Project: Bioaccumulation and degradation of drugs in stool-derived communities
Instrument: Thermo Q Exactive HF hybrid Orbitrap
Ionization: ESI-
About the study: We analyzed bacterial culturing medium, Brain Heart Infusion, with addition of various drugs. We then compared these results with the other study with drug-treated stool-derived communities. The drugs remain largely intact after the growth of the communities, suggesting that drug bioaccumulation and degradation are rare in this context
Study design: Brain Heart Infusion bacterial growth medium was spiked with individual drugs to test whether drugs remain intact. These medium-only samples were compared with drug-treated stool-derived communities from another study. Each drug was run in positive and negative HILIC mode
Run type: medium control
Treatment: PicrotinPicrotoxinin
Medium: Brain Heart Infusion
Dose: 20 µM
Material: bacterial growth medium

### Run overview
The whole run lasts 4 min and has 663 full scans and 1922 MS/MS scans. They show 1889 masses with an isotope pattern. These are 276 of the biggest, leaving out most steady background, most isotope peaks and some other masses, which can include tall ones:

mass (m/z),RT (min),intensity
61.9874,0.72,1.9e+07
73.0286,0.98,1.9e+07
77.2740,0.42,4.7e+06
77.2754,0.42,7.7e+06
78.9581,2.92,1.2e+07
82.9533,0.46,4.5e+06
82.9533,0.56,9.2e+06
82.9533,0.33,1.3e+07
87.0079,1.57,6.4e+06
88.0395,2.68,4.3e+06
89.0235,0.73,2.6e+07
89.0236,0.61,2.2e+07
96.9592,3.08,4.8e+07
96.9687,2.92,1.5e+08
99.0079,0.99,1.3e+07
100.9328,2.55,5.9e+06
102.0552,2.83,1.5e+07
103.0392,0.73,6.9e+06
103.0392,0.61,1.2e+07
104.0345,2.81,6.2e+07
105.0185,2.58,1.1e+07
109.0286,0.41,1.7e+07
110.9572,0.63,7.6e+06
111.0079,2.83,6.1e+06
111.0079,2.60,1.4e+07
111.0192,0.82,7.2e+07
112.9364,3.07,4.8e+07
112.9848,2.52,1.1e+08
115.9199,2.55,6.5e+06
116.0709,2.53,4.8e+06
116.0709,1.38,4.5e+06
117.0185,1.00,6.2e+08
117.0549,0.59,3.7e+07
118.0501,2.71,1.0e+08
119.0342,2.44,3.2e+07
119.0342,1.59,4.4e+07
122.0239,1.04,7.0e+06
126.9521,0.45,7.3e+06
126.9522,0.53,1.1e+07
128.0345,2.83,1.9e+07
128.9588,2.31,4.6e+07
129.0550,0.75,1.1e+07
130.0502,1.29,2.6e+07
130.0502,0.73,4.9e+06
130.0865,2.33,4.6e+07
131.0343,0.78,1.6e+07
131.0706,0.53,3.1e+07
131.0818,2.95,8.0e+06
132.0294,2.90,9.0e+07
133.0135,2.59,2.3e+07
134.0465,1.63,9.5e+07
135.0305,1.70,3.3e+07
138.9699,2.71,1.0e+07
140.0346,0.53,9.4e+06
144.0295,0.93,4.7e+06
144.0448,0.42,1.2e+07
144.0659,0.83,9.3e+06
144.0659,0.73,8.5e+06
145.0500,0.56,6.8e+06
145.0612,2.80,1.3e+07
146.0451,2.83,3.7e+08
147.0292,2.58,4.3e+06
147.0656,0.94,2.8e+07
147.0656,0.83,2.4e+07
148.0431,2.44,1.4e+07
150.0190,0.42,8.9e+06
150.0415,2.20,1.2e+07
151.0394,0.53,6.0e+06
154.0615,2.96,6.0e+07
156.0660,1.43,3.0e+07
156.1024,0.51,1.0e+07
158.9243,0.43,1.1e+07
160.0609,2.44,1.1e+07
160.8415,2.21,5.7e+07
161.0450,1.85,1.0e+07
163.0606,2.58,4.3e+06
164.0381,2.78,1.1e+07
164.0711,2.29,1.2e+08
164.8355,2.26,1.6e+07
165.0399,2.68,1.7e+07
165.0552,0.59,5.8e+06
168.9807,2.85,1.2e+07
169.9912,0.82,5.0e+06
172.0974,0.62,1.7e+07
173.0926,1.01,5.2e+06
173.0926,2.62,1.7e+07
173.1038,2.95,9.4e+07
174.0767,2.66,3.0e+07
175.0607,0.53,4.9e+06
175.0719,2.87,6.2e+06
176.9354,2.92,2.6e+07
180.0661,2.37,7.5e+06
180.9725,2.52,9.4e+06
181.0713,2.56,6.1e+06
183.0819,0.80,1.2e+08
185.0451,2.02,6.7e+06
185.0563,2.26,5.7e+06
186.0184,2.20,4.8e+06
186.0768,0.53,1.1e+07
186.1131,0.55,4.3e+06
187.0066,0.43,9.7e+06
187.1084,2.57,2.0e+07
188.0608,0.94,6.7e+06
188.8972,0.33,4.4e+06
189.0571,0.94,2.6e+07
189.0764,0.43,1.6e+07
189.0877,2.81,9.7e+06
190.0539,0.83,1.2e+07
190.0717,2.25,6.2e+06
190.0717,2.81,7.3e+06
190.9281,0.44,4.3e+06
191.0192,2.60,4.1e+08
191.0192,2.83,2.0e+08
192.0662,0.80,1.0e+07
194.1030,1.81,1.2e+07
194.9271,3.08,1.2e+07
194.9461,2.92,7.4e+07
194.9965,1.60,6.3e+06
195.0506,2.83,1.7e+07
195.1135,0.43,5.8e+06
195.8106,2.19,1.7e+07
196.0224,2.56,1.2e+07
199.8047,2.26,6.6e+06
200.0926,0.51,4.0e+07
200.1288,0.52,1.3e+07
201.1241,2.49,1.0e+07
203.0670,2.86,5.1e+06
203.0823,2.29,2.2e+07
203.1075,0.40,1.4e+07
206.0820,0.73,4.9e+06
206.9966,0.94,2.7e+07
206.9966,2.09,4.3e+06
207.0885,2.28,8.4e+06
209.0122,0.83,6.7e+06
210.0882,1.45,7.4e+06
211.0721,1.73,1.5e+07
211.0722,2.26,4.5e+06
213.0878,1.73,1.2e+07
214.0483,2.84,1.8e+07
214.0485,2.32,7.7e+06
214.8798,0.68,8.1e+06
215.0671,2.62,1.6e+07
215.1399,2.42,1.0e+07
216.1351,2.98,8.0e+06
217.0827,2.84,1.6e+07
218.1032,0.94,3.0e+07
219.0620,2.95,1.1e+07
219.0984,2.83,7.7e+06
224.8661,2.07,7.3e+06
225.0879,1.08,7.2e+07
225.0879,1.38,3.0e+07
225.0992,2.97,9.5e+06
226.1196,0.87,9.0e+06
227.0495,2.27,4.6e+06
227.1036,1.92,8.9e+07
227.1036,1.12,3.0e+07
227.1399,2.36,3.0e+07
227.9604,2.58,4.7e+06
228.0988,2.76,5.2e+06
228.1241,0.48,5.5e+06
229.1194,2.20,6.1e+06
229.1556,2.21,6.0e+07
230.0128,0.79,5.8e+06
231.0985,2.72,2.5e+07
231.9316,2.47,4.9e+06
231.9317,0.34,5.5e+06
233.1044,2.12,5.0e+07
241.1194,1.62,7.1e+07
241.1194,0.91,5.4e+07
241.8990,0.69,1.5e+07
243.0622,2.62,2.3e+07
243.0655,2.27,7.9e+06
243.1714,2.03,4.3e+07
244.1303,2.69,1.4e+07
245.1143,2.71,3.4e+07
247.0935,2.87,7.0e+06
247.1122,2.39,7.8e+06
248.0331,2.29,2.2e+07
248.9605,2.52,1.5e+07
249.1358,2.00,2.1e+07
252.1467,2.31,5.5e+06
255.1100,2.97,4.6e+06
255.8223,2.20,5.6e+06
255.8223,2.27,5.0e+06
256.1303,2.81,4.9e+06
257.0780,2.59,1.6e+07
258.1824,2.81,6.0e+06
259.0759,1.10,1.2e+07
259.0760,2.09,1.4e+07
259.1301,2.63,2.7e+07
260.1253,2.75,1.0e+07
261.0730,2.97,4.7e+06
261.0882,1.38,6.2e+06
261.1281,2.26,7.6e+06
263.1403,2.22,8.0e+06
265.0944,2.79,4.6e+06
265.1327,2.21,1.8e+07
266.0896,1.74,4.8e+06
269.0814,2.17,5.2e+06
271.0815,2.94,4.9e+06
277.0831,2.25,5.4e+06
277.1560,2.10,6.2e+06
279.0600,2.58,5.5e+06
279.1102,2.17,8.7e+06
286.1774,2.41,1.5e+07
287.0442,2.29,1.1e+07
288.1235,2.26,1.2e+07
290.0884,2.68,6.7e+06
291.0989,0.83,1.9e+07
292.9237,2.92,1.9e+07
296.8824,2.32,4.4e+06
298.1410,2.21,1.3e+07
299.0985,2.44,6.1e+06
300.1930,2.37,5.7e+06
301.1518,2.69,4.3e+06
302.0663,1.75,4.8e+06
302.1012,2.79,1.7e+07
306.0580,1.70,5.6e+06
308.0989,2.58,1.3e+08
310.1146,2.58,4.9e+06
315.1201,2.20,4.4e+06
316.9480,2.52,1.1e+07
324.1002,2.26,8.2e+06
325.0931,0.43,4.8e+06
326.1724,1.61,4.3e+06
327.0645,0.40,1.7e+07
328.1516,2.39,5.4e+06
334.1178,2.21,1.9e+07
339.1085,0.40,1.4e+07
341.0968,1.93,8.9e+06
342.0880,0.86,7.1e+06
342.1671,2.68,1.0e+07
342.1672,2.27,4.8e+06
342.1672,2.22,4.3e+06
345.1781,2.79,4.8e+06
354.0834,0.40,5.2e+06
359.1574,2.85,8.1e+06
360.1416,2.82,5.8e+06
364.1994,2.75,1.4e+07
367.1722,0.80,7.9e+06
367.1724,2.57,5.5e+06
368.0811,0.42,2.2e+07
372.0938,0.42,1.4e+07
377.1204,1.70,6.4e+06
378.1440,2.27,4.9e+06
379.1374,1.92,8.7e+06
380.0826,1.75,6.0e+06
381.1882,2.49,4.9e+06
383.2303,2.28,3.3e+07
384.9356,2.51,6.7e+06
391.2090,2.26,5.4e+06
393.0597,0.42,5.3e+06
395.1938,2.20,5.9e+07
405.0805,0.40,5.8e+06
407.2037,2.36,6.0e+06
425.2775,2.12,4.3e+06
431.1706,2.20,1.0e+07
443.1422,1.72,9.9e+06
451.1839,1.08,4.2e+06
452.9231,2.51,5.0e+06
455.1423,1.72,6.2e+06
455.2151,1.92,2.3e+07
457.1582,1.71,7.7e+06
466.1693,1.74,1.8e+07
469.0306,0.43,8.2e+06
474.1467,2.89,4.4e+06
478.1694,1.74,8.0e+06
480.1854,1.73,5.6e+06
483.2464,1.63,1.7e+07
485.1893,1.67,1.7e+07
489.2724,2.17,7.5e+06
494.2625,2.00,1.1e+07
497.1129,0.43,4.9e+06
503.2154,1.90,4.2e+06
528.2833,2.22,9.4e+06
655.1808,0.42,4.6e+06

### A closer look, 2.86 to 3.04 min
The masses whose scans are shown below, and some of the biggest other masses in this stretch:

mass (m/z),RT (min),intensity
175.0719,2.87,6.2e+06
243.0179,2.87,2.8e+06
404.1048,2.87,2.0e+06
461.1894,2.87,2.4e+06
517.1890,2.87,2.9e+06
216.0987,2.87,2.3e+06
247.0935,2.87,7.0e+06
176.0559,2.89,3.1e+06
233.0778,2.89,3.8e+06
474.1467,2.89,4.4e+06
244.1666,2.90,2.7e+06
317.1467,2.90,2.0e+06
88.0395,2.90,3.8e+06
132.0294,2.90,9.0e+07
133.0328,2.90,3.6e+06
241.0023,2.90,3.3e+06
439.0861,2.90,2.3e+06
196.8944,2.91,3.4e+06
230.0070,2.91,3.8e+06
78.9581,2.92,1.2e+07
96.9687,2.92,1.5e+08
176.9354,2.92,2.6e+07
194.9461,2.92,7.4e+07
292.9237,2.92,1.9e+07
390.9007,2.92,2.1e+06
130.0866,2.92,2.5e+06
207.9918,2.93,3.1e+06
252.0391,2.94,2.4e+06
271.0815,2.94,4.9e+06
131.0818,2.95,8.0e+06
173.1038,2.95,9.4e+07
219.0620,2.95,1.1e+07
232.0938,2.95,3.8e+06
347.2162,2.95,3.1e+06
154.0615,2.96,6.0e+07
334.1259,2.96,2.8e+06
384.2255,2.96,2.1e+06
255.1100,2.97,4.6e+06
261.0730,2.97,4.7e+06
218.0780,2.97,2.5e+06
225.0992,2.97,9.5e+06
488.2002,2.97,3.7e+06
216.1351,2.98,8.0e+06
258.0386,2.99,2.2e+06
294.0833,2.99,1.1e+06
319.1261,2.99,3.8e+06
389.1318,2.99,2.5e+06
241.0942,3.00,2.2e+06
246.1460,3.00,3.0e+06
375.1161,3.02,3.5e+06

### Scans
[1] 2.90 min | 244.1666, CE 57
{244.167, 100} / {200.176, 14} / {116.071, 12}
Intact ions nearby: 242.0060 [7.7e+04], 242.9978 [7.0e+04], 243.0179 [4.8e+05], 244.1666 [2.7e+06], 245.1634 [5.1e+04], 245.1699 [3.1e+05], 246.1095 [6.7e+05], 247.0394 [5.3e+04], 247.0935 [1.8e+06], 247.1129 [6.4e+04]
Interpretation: [M-H]- of C11H23N3O3; a weak lead is Lysylvaline, CC(C)C(NC(=O)C(N)CCCCN)C(=O)O or something close to it. Confidence 0.67.
Peak formulas, by exact mass: m/z 116.071 C5H10NO2- | m/z 200.176 C10H22N3O- (loss of CO2) | m/z 244.167 C11H22N3O3- (precursor)

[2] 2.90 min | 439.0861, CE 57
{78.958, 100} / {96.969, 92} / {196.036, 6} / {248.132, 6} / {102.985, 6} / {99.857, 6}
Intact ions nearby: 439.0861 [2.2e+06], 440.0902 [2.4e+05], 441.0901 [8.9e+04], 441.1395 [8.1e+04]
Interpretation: Likely inorganic or metal-containing ion. Confidence 0.65.

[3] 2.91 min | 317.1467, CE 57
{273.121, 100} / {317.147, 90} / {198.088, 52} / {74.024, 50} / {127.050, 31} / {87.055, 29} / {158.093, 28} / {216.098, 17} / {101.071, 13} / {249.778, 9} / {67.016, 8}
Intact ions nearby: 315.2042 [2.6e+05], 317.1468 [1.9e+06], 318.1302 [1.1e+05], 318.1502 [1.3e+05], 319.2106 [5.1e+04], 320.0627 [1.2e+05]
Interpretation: Ion C12H21N4O6-, likely [M-H]- of C12H22N4O6; structure open. Confidence 0.99.
Possible structures for C12H22N4O6 [M-H]- (probability): Ala-Gln-Thr, CC(N)C(=O)NC(CCC(N)=O)C(=O)NC(C(=O)O)C(C)O: 7% | Gln-Ala-Thr, CC(NC(=O)C(N)CCC(N)=O)C(=O)NC(C(=O)O)C(C)O: 3% | not listed: 90%
Peak formulas, by exact mass: m/z 74.024 C2H4NO2- | m/z 87.055 C3H7N2O- | m/z 101.071 C4H9N2O- | m/z 127.050 C5H7N2O2- | m/z 158.093 C6H12N3O2- | m/z 198.088 C8H12N3O3- | m/z 216.098 C8H14N3O4- | m/z 317.147 C12H21N4O6- (precursor)

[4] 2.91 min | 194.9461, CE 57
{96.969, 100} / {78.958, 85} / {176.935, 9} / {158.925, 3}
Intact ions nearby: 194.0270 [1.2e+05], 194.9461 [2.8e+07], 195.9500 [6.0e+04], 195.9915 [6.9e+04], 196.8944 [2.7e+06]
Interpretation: Likely inorganic or metal-containing ion. Confidence 0.80.

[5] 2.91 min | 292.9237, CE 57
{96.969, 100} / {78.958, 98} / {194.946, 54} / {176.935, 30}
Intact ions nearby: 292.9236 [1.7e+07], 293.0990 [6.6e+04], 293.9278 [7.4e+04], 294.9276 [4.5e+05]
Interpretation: Likely inorganic or metal-containing ion. Confidence 0.80.

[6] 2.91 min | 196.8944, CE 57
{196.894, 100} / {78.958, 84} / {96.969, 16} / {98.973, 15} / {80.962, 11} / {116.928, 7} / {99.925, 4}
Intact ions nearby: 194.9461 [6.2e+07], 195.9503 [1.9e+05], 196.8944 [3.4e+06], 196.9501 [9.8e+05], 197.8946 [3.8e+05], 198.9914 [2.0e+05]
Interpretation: Likely inorganic or metal-containing ion. Confidence 0.80.

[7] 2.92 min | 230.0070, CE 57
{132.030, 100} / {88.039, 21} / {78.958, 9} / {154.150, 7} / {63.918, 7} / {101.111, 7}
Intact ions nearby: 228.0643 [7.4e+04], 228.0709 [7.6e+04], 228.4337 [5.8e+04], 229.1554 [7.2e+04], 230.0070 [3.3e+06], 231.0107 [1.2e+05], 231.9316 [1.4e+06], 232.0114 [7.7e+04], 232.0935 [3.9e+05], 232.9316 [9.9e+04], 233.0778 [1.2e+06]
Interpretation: Ion C4H9NO8P-, likely [M-H]- of C4H10NO8P; structure open. Confidence 0.86.
Possible structures for C4H10NO8P [M-H]- (probability): 2-amino-3,4-dihydroxy-4-phosphonooxybutanoic acid, NC(C(=O)O)C(O)C(O)OP(=O)(O)O: 28% | NC(CC(O)(O)OP(=O)(O)O)C(=O)O (in silico): 8% | not listed: 64%
Peak formulas, by exact mass: m/z 78.958 O3P- | m/z 88.039 C3H6NO2- | m/z 132.030 C4H6NO4- (loss of H3PO4)

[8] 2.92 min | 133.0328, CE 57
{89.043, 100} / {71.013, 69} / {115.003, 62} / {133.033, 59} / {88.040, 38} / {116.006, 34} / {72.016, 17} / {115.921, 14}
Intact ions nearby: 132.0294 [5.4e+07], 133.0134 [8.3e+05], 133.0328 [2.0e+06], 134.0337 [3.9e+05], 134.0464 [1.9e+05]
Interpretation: Ion formula probably C4H6NO4-. What was isolated is the M+1 isotope of that ion. Confidence 0.90.

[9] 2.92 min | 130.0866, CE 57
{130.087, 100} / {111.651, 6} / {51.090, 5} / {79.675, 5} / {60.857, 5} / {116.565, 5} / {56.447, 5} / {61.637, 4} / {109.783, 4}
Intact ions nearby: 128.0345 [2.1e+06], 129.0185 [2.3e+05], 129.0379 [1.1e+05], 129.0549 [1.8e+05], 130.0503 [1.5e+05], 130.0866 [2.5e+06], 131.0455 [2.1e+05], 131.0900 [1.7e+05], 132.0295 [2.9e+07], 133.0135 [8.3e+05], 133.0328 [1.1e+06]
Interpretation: Ion formula probably C6H12NO2-. A better scan would help confirm this.

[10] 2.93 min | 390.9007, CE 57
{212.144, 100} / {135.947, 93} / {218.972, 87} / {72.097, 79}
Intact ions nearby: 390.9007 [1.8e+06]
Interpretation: Likely inorganic or metal-containing ion. A better scan would help confirm this. Confidence 0.78.

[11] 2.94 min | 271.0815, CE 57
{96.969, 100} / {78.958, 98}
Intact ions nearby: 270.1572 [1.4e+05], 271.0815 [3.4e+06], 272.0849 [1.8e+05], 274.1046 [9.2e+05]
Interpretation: Candidate ion formulas, none certain: C6H16N4O6P- 0.31. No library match.

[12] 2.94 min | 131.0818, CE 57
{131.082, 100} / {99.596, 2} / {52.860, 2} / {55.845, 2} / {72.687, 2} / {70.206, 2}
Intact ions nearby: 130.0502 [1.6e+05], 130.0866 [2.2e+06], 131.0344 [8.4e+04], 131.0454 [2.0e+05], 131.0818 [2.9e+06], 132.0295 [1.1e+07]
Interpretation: The ion is C5H11N2O2-. A better scan would help confirm this.

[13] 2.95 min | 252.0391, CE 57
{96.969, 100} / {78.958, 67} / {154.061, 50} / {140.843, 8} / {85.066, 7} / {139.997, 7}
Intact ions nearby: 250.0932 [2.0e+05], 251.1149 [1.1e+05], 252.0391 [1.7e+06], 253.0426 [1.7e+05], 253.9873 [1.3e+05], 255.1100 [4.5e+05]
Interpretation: Ion formula probably C6H11N3O6P-. Confidence 0.82.
Peak formulas, by exact mass: m/z 78.958 O3P- | m/z 85.066 C5H9O- | m/z 96.969 H2O4P- | m/z 154.061 C6H8N3O2- (loss of H3PO4)

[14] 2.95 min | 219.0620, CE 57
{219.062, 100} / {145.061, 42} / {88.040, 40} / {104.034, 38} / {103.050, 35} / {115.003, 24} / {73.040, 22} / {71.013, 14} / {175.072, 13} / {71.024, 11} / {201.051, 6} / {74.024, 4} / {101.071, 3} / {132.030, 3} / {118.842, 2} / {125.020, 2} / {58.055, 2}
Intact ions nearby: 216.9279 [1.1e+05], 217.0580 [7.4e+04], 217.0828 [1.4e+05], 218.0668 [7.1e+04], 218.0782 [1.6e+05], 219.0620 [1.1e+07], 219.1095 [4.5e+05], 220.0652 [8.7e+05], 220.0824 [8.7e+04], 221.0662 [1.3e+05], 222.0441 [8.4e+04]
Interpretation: [M-H]- of C7H12N2O6; a weak lead is H-ser-asp-oh, NC(CO)C(=O)NC(CC(=O)O)C(=O)O or something close to it. Confidence 0.63.
Peak formulas, by exact mass: m/z 71.013 C3H3O2- | m/z 71.024 C2H3N2O- | m/z 73.040 C2H5N2O- | m/z 74.024 C2H4NO2- | m/z 88.040 C3H6NO2- | m/z 101.071 C4H9N2O- | m/z 103.050 C3H7N2O2- | m/z 104.034 C3H6NO3- | m/z 115.003 C4H3O4- | m/z 132.030 C4H6NO4- (loss of C3H5NO2) | m/z 145.061 C5H9N2O3- (loss of C2H2O3) | m/z 175.072 C6H11N2O4- (loss of CO2) | m/z 201.051 C7H9N2O5- (loss of H2O) | m/z 219.062 C7H11N2O6- (precursor)

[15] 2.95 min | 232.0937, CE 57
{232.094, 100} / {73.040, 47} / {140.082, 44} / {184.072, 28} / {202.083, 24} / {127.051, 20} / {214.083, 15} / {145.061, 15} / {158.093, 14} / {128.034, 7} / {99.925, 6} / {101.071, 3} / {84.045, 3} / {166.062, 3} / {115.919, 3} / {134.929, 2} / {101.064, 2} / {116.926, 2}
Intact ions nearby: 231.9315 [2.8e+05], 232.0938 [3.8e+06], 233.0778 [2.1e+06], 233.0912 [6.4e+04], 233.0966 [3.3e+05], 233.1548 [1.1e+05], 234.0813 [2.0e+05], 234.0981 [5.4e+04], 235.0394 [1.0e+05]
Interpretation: [M-H]- of C8H15N3O5; a weak lead is Ser-Gln, NC(=O)CCC(NC(=O)C(N)CO)C(=O)O or something close to it. Confidence 0.70. Likely class: Carboxylic acids and derivatives.
Peak formulas, by exact mass: m/z 73.040 C2H5N2O- | m/z 84.045 C4H6NO- | m/z 101.071 C4H9N2O- | m/z 127.051 C5H7N2O2- | m/z 128.034 C5H6NO3- | m/z 140.082 C6H10N3O- (loss of C2H4O4) | m/z 145.061 C5H9N2O3- (loss of C3H5NO2) | m/z 158.093 C6H12N3O2- (loss of C2H2O3) | m/z 166.062 C7H8N3O2- | m/z 184.072 C7H10N3O3- (loss of CH4O2) | m/z 202.083 C7H12N3O4- (loss of CH2O) | m/z 214.083 C8H12N3O4- (loss of H2O) | m/z 232.094 C8H14N3O5- (precursor)

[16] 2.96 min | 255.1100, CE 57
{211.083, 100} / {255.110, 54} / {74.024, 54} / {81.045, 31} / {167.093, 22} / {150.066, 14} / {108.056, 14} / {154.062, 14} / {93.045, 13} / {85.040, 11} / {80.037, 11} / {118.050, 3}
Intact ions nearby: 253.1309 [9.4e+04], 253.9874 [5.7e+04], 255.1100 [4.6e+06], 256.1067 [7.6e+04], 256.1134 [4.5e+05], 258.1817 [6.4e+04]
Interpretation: The ion is C10H15N4O4-. Confidence 1.00.
Peak formulas, by exact mass: m/z 74.024 C2H4NO2- | m/z 81.045 C4H5N2- | m/z 85.040 C3H5N2O- | m/z 93.045 C5H5N2- | m/z 108.056 C5H6N3- | m/z 150.066 C7H8N3O- | m/z 154.062 C6H8N3O2- | m/z 167.093 C7H11N4O- (loss of C3H4O3) | m/z 255.110 C10H15N4O4- (precursor)

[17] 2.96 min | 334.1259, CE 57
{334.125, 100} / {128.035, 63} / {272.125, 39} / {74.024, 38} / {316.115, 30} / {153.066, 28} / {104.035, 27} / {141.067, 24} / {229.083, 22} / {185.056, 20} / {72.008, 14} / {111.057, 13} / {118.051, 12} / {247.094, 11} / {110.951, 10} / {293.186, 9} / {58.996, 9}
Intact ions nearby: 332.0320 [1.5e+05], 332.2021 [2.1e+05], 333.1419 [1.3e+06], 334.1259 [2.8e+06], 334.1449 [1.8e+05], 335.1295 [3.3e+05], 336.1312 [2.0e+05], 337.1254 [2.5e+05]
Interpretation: [M-H]- of C12H21N3O8; a weak lead is Thr-Glu-Ser, CC(O)C(N)C(=O)NC(CCC(=O)O)C(=O)NC(CO)C(=O)O or something close to it. Confidence 0.57. Likely class: Polypeptides.
Peak formulas, by exact mass: m/z 72.008 C2H2NO2- | m/z 74.024 C2H4NO2- | m/z 104.035 C3H6NO3- | m/z 111.057 C5H7N2O- | m/z 118.051 C4H8NO3- | m/z 128.035 C5H6NO3- | m/z 141.067 C6H9N2O2- | m/z 153.066 C7H9N2O2- | m/z 185.056 C7H9N2O4- | m/z 229.083 C9H13N2O5- | m/z 272.125 C11H18N3O5- (loss of CH2O3) | m/z 316.115 C12H18N3O7- (loss of H2O) | m/z 334.125 C12H20N3O8- (precursor)

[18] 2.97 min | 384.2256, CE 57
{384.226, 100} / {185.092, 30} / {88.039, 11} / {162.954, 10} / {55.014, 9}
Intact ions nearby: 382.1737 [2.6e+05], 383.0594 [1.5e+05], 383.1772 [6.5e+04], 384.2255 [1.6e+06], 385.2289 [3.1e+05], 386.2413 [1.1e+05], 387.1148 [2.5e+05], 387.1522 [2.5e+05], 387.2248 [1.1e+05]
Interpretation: Ion C17H30N5O5-, likely [M-H]- of C17H31N5O5; structure open. A better scan would help confirm this. Confidence 0.89.
Possible structures for C17H31N5O5 [M-H]- (probability): CC(NC(=O)C1CCCN1C(=O)C(C)NC(=O)C(N)CCCCN)C(=O)O (in silico): 9% | CC(N)C(=O)NC(CCCCN)C(=O)N1CCCC1C(=O)NC(C)C(=O)O (in silico): 3% | not listed: 88%
Peak formulas, by exact mass: m/z 88.039 C3H6NO2- | m/z 185.092 C8H13N2O3- | m/z 384.226 C17H30N5O5- (precursor)

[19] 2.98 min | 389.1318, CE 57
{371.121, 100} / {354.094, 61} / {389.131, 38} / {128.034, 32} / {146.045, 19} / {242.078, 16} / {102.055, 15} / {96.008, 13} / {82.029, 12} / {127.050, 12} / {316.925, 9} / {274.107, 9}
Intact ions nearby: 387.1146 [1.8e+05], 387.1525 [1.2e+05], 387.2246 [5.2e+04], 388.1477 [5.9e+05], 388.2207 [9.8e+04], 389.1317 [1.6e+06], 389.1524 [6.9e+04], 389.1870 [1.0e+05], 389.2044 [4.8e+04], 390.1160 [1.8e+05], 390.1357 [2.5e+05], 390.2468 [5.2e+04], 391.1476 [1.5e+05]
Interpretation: [M-H]- of C14H22N4O9; a weak lead is Asp-Gln-Glu, NC(=O)CCC(NC(=O)C(N)CC(=O)O)C(=O)NC(CCC(=O)O)C(=O)O or something close to it. Confidence 0.57.
Peak formulas, by exact mass: m/z 82.029 C4H4NO- | m/z 96.008 C4H2NO2- | m/z 102.055 C4H8NO2- | m/z 127.050 C5H7N2O2- | m/z 128.034 C5H6NO3- | m/z 146.045 C5H8NO4- | m/z 354.094 C14H16N3O8- (loss of H2O + NH3) | m/z 371.121 C14H19N4O8- (loss of H2O) | m/z 389.131 C14H21N4O9- (precursor)

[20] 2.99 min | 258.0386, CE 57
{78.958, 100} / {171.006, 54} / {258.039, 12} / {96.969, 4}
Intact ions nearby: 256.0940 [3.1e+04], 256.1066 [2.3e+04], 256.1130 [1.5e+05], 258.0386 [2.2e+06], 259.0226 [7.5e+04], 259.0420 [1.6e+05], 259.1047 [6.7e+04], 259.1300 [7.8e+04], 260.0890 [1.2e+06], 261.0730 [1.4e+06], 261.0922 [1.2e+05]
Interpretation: [M-H]- of C6H14NO8P; best candidate, uncertain: glycero-3-phosphoserine, NC(COP(=O)(O)OCC(O)CO)C(=O)O. Confidence 0.64.
Possible structures for C6H14NO8P [M-H]- (probability): glycero-3-phosphoserine, NC(COP(=O)(O)OCC(O)CO)C(=O)O: 64% | NC(COP(=O)(O)OC(CO)CO)C(=O)O: 5% | not listed: 31%
Peak formulas, by exact mass: m/z 78.958 O3P- | m/z 96.969 H2O4P- | m/z 171.006 C3H8O6P- (loss of C3H5NO2) | m/z 258.039 C6H13NO8P- (precursor)

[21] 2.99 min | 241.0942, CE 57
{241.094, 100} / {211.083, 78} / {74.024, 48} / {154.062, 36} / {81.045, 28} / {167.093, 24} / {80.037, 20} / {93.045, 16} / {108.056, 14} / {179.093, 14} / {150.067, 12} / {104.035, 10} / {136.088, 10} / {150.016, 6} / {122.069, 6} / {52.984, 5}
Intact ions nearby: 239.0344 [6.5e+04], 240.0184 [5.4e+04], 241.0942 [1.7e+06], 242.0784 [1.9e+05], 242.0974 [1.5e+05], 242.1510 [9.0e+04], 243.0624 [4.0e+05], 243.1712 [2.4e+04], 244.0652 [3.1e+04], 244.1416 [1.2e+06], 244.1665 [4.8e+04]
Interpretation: [M-H]- of C9H14N4O4; a weak lead is Histidylserine, NC(Cc1c[nH]cn1)C(=O)NC(CO)C(=O)O or something close to it. Confidence 0.52.
Peak formulas, by exact mass: m/z 74.024 C2H4NO2- | m/z 81.045 C4H5N2- | m/z 93.045 C5H5N2- | m/z 104.035 C3H6NO3- | m/z 108.056 C5H6N3- | m/z 136.088 C7H10N3- | m/z 150.067 C7H8N3O- (loss of C2H5NO3) | m/z 154.062 C6H8N3O2- (loss of C3H5NO2) | m/z 167.093 C7H11N4O- (loss of C2H2O3) | m/z 179.093 C8H11N4O- (loss of CH2O3) | m/z 211.083 C8H11N4O3- (loss of CH2O) | m/z 241.094 C9H13N4O4- (precursor)

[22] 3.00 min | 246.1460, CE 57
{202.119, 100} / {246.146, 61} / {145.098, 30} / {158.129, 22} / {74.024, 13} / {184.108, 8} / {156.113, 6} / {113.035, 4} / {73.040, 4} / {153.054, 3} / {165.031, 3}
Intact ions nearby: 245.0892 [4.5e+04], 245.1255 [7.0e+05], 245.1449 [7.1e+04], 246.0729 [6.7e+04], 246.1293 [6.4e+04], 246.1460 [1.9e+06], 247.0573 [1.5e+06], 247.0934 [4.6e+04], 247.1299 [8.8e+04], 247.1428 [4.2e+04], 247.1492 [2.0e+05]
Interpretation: [M-H]- of C10H21N3O4; probably Lysyl threonine, CC(O)C(NC(=O)C(N)CCCCN)C(=O)O or a near isomer. Confidence 0.72. Likely class: Carboxylic acids and derivatives.
Peak formulas, by exact mass: m/z 73.040 C2H5N2O- | m/z 74.024 C2H4NO2- | m/z 113.035 C4H5N2O2- | m/z 145.098 C6H13N2O2- | m/z 156.113 C7H14N3O- (loss of C3H6O3) | m/z 158.129 C7H16N3O- (loss of C3H4O3) | m/z 184.108 C8H14N3O2- (loss of C2H6O2) | m/z 202.119 C8H16N3O3- (loss of C2H4O) | m/z 246.146 C10H20N3O4- (precursor)

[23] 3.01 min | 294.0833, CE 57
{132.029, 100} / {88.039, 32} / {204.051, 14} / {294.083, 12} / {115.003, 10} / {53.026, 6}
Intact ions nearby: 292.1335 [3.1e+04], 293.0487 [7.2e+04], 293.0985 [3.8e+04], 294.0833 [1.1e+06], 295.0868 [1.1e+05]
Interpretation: [M-H]- of C10H17NO9; best candidate, uncertain: O=C(O)CC(NCC(=O)C(O)C(O)C(O)CO)C(=O)O. Confidence 0.52. Likely class: Carboxylic acids and derivatives.
Possible structures for C10H17NO9 [M-H]- (probability): O=C(O)CC(NCC(=O)C(O)C(O)C(O)CO)C(=O)O: 52% | O=C(O)CC(NCC1(O)OC(CO)C(O)C1O)C(=O)O: 4% | not listed: 44%
Peak formulas, by exact mass: m/z 88.039 C3H6NO2- | m/z 115.003 C4H3O4- | m/z 132.029 C4H6NO4- | m/z 204.051 C7H10NO6- (loss of C3H6O3) | m/z 294.083 C10H16NO9- (precursor)

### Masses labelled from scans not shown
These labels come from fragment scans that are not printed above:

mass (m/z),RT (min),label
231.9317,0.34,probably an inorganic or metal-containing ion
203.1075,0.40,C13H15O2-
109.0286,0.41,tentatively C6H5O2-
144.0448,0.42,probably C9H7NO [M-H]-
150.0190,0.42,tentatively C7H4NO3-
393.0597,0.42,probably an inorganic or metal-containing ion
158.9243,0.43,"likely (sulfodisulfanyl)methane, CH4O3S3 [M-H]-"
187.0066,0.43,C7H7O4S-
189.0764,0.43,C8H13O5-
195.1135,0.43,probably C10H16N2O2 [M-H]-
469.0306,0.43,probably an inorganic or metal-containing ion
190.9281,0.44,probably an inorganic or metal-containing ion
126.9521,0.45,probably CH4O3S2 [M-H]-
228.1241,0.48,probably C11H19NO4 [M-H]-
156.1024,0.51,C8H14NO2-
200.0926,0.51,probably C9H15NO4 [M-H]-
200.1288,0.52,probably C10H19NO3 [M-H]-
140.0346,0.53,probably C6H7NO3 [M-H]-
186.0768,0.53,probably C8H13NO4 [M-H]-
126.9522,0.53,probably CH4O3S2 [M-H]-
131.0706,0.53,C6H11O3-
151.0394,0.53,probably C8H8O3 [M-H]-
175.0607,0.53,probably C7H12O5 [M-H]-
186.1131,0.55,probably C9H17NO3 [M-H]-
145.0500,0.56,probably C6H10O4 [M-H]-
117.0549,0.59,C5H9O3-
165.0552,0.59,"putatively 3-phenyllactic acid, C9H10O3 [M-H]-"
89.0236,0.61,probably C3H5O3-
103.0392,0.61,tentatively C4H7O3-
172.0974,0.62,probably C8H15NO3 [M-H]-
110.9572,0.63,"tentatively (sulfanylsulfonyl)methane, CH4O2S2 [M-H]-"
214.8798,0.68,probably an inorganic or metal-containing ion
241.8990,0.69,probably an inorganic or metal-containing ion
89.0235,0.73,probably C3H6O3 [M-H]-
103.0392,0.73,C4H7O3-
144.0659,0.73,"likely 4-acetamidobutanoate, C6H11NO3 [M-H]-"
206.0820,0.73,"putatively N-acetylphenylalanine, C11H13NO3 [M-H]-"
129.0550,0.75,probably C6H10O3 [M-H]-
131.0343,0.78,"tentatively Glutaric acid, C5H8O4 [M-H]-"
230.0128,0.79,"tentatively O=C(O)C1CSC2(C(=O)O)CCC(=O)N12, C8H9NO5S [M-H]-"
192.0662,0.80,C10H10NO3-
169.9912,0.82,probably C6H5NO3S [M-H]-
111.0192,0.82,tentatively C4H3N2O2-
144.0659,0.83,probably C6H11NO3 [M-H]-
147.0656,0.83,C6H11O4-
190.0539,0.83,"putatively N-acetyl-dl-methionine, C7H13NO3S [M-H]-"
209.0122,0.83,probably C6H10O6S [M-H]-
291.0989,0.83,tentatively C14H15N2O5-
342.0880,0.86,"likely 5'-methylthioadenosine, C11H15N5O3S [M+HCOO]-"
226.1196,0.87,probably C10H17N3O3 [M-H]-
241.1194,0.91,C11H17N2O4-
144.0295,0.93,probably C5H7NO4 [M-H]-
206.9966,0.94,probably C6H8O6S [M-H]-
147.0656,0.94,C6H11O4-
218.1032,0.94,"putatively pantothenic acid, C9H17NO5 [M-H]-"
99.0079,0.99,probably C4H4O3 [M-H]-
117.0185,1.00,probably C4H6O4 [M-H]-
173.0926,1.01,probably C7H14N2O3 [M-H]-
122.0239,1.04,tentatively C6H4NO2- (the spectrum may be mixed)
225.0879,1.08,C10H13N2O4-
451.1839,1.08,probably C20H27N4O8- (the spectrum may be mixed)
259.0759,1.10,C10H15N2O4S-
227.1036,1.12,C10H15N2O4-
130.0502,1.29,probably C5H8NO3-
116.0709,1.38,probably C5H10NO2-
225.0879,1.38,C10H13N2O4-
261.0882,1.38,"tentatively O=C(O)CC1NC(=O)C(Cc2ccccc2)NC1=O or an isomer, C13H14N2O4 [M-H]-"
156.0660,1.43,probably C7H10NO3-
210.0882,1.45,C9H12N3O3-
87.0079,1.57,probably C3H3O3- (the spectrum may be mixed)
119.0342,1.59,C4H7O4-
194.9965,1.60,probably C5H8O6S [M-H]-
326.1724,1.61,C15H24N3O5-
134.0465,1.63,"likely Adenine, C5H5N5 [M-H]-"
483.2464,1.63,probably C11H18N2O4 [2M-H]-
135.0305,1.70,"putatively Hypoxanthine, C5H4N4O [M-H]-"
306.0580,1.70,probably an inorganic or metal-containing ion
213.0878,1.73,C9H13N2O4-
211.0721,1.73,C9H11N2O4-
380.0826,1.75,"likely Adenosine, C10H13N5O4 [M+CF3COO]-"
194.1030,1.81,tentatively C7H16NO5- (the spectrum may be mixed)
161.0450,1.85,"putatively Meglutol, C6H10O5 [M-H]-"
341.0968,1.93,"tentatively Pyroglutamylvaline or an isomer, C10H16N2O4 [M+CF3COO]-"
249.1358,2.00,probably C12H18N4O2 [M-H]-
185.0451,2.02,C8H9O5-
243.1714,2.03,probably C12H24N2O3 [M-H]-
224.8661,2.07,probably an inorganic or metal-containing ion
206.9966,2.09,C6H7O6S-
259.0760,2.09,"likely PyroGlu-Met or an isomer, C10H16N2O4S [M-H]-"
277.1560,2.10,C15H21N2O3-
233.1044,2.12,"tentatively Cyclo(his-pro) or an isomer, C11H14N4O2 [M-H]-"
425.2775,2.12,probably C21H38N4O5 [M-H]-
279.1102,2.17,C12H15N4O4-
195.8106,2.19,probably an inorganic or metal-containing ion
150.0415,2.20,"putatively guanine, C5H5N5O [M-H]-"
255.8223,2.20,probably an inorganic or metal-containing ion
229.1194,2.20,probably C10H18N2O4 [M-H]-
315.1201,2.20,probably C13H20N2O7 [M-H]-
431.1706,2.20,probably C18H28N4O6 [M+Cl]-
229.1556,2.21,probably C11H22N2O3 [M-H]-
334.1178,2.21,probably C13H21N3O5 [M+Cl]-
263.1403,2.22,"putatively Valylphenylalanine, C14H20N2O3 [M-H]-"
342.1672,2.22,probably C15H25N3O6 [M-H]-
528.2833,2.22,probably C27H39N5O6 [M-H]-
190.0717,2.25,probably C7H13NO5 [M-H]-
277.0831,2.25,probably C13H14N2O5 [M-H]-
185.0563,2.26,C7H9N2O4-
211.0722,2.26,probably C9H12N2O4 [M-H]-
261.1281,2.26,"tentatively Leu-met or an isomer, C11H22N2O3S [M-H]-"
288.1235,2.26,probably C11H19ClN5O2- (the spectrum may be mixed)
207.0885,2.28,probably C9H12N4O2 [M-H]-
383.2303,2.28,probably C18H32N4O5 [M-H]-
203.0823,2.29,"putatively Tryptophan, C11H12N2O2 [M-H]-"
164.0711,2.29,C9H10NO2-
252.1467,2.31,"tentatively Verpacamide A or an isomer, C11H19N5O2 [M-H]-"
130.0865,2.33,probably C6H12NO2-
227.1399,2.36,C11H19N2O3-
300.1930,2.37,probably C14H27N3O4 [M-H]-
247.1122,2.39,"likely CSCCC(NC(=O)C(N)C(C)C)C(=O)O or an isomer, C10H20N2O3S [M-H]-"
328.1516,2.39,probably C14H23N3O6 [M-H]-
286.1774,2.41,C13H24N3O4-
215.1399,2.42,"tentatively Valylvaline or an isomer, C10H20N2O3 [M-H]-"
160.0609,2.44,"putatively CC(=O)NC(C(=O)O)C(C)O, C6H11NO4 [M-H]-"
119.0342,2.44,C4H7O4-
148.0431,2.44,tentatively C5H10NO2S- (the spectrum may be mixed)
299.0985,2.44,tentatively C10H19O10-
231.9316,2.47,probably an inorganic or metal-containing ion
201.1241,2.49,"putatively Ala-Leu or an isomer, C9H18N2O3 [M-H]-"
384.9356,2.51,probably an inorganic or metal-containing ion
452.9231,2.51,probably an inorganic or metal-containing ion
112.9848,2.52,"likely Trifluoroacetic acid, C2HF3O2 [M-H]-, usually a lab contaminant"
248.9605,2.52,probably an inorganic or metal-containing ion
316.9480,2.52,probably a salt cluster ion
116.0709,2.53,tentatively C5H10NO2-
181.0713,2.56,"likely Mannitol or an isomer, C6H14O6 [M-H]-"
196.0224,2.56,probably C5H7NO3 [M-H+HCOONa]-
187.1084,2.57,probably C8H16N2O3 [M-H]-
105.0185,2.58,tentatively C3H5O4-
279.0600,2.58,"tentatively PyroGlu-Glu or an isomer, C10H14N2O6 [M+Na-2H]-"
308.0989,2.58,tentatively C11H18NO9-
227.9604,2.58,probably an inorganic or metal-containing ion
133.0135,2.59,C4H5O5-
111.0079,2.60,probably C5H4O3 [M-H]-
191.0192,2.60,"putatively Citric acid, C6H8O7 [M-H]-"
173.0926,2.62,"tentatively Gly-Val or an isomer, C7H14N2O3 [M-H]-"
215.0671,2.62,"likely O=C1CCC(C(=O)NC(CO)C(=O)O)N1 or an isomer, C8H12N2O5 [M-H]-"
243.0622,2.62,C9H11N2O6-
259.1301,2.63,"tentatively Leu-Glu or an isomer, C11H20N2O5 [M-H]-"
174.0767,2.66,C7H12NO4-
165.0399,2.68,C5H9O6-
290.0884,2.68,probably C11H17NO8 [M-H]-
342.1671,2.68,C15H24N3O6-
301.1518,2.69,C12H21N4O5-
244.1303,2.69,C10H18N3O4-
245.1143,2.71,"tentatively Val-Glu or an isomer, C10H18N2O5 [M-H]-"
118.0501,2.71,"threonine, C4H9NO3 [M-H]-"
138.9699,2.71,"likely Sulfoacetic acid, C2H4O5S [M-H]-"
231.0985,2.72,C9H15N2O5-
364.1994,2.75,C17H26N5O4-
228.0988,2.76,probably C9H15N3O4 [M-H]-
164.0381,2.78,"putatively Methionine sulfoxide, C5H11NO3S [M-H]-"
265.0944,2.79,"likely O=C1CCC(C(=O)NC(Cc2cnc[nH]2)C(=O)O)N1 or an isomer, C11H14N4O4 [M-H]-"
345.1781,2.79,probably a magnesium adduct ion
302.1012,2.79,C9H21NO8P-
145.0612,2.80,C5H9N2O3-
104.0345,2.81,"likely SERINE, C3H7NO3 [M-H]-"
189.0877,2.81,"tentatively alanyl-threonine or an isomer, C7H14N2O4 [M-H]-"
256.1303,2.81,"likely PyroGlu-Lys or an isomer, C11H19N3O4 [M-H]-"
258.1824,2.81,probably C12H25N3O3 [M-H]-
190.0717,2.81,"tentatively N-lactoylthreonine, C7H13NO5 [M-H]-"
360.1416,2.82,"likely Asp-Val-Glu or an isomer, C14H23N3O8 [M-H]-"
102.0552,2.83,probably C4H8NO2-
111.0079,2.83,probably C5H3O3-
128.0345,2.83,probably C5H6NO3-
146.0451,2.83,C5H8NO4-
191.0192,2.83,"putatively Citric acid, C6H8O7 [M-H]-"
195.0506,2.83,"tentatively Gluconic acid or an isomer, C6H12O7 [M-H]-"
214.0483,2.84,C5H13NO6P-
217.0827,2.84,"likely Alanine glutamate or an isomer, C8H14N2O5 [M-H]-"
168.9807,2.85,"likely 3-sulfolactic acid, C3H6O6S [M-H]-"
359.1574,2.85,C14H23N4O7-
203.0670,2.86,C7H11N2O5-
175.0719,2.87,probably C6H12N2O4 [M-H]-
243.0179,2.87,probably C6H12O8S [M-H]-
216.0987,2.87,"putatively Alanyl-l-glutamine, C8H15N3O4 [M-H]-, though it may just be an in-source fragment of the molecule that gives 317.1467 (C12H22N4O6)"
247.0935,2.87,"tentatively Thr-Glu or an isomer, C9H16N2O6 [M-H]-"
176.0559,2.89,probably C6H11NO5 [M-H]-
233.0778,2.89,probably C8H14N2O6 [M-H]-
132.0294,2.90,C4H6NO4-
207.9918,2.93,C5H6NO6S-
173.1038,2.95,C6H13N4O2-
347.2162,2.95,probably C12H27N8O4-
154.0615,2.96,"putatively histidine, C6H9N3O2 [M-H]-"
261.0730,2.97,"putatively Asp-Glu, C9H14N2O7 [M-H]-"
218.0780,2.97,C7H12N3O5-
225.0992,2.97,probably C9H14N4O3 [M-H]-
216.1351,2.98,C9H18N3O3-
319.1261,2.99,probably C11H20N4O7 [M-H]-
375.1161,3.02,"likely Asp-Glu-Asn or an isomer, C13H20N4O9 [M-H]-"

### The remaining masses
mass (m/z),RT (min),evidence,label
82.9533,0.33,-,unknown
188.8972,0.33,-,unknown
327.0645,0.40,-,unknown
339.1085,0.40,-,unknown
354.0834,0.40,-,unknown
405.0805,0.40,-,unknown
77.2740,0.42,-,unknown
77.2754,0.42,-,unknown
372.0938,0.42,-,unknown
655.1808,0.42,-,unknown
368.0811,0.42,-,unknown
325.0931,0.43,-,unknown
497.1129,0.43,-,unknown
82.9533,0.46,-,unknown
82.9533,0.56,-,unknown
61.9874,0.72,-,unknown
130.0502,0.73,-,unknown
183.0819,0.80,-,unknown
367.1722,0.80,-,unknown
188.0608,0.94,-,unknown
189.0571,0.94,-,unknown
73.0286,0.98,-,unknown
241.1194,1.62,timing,probably [M-H]- of the molecule that gives 483.2464 (C11H18N2O4)
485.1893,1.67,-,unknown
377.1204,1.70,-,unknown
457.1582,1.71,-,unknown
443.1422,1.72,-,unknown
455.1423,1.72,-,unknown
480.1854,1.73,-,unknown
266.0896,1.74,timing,probably [M-H]- of the molecule that gives 380.0826 (likely Adenosine)
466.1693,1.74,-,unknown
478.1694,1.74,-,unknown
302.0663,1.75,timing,probably [M+Cl]- of the molecule that gives 380.0826 (likely Adenosine)
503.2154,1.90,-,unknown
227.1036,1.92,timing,probably [M-H]- of the molecule that gives 341.0968 (tentatively Pyroglutamylvaline or an isomer)
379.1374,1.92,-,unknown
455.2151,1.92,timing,probably [2M-H]- of the molecule that gives 341.0968 (tentatively Pyroglutamylvaline or an isomer)
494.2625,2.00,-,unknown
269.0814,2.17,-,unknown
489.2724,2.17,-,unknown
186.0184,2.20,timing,probably [M+Cl]- of the molecule that gives 150.0415 (putatively guanine)
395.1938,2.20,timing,probably [M-H]- of the molecule that gives 431.1706 (C18H28N4O6)
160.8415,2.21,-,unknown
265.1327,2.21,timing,probably [M+Cl]- of the molecule that gives 229.1556 (C11H22N2O3)
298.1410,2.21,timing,probably [M-H]- of the molecule that gives 334.1178 (C13H21N3O5)
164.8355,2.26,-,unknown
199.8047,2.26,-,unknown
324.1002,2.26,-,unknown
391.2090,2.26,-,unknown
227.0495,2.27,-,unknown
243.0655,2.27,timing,probably [M+Cl]- of the molecule that gives 207.0885 (C9H12N4O2)
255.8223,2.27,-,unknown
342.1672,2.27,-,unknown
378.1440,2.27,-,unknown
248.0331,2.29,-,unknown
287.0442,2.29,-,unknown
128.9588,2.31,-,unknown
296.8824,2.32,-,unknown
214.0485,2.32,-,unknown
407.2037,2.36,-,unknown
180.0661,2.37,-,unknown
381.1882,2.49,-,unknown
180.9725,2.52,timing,"probably [M-H+HCOONa]- of the molecule that gives 112.9848 (likely Trifluoroacetic acid), usually a lab contaminant"
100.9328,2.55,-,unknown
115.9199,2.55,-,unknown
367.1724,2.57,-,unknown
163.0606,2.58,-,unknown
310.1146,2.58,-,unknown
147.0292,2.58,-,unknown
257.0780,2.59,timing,probably [M-H]- of the molecule that gives 279.0600 (tentatively PyroGlu-Glu or an isomer)
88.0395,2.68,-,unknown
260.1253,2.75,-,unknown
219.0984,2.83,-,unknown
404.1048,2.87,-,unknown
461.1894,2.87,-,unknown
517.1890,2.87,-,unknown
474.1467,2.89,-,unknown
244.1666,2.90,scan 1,"tentatively Lysylvaline or an isomer, C11H23N3O3 [M-H]-"
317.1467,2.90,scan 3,probably C12H22N4O6 [M-H]-
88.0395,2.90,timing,probably an in-source fragment of the molecule that gives 230.0070 (C4H10NO8P)
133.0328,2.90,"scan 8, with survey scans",probably an isotope peak of 132.0294
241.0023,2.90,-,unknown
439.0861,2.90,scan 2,probably an inorganic or metal-containing ion
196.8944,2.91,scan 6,probably an inorganic or metal-containing ion
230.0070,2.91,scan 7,probably C4H10NO8P [M-H]-
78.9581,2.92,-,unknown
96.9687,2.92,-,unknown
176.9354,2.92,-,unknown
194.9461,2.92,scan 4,probably an inorganic or metal-containing ion
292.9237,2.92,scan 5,probably an inorganic or metal-containing ion
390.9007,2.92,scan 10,probably an inorganic or metal-containing ion
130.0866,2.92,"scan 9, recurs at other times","tentatively C6H12NO2- (perhaps background, or a peak's tail)"
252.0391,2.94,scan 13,tentatively C6H11N3O6P-
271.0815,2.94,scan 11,unknown
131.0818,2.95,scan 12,probably C5H11N2O2-
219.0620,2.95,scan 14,"tentatively H-ser-asp-oh or an isomer, C7H12N2O6 [M-H]-"
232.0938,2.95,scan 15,"tentatively Ser-Gln or an isomer, C8H15N3O5 [M-H]-"
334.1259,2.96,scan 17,"tentatively Thr-Glu-Ser or an isomer, C12H21N3O8 [M-H]-"
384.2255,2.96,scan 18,probably C17H31N5O5 [M-H]-
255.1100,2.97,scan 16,C10H15N4O4-
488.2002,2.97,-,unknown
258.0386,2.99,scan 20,"tentatively glycero-3-phosphoserine, C6H14NO8P [M-H]-"
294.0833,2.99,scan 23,"tentatively O=C(O)CC(NCC(=O)C(O)C(O)C(O)CO)C(=O)O, C10H17NO9 [M-H]-"
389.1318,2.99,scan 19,"tentatively Asp-Gln-Glu or an isomer, C14H22N4O9 [M-H]-"
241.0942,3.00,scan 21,"tentatively Histidylserine or an isomer, C9H14N4O4 [M-H]-"
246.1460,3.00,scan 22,"likely Lysyl threonine or an isomer, C10H21N3O4 [M-H]-"
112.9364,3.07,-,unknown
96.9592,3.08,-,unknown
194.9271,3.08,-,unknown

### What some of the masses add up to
- At 1.63 min, 2 masses probably come from one molecule, C11H18N2O4: 483.2464 [2M-H]- and 241.1194 [M-H]-.
- At 1.75 min, 3 masses probably come from one molecule, likely Adenosine (C10H13N5O4): 380.0826 [M+CF3COO]-, 266.0896 [M-H]- and 302.0663 [M+Cl]-.
- At 1.93 min, 3 masses probably come from one molecule, tentatively Pyroglutamylvaline or an isomer (C10H16N2O4): 341.0968 [M+CF3COO]-, 227.1036 [M-H]- and 455.2151 [2M-H]-.
- At 2.20 min, 2 masses probably come from one molecule, putatively guanine (C5H5N5O): 150.0415 [M-H]- and 186.0184 [M+Cl]-.
- At 2.20 min, 2 masses probably come from one molecule, C18H28N4O6: 431.1706 [M+Cl]- and 395.1938 [M-H]-.
- At 2.21 min, 2 masses probably come from one molecule, C11H22N2O3: 229.1556 [M-H]- and 265.1327 [M+Cl]-.
- At 2.21 min, 2 masses probably come from one molecule, C13H21N3O5: 334.1178 [M+Cl]- and 298.1410 [M-H]-.
- At 2.28 min, 2 masses probably come from one molecule, C9H12N4O2: 207.0885 [M-H]- and 243.0655 [M+Cl]-.
- At 2.52 min, 2 masses probably come from one molecule, likely Trifluoroacetic acid (C2HF3O2), usually a lab contaminant: 112.9848 [M-H]- and 180.9725 [M-H+HCOONa]-.
- At 2.58 min, 2 masses probably come from one molecule, tentatively PyroGlu-Glu or an isomer (C10H14N2O6): 279.0600 [M+Na-2H]- and 257.0780 [M-H]-.
- At 2.91 min, 2 masses probably come from one molecule, C4H10NO8P: 230.0070 [M-H]- and 88.0395 fragment.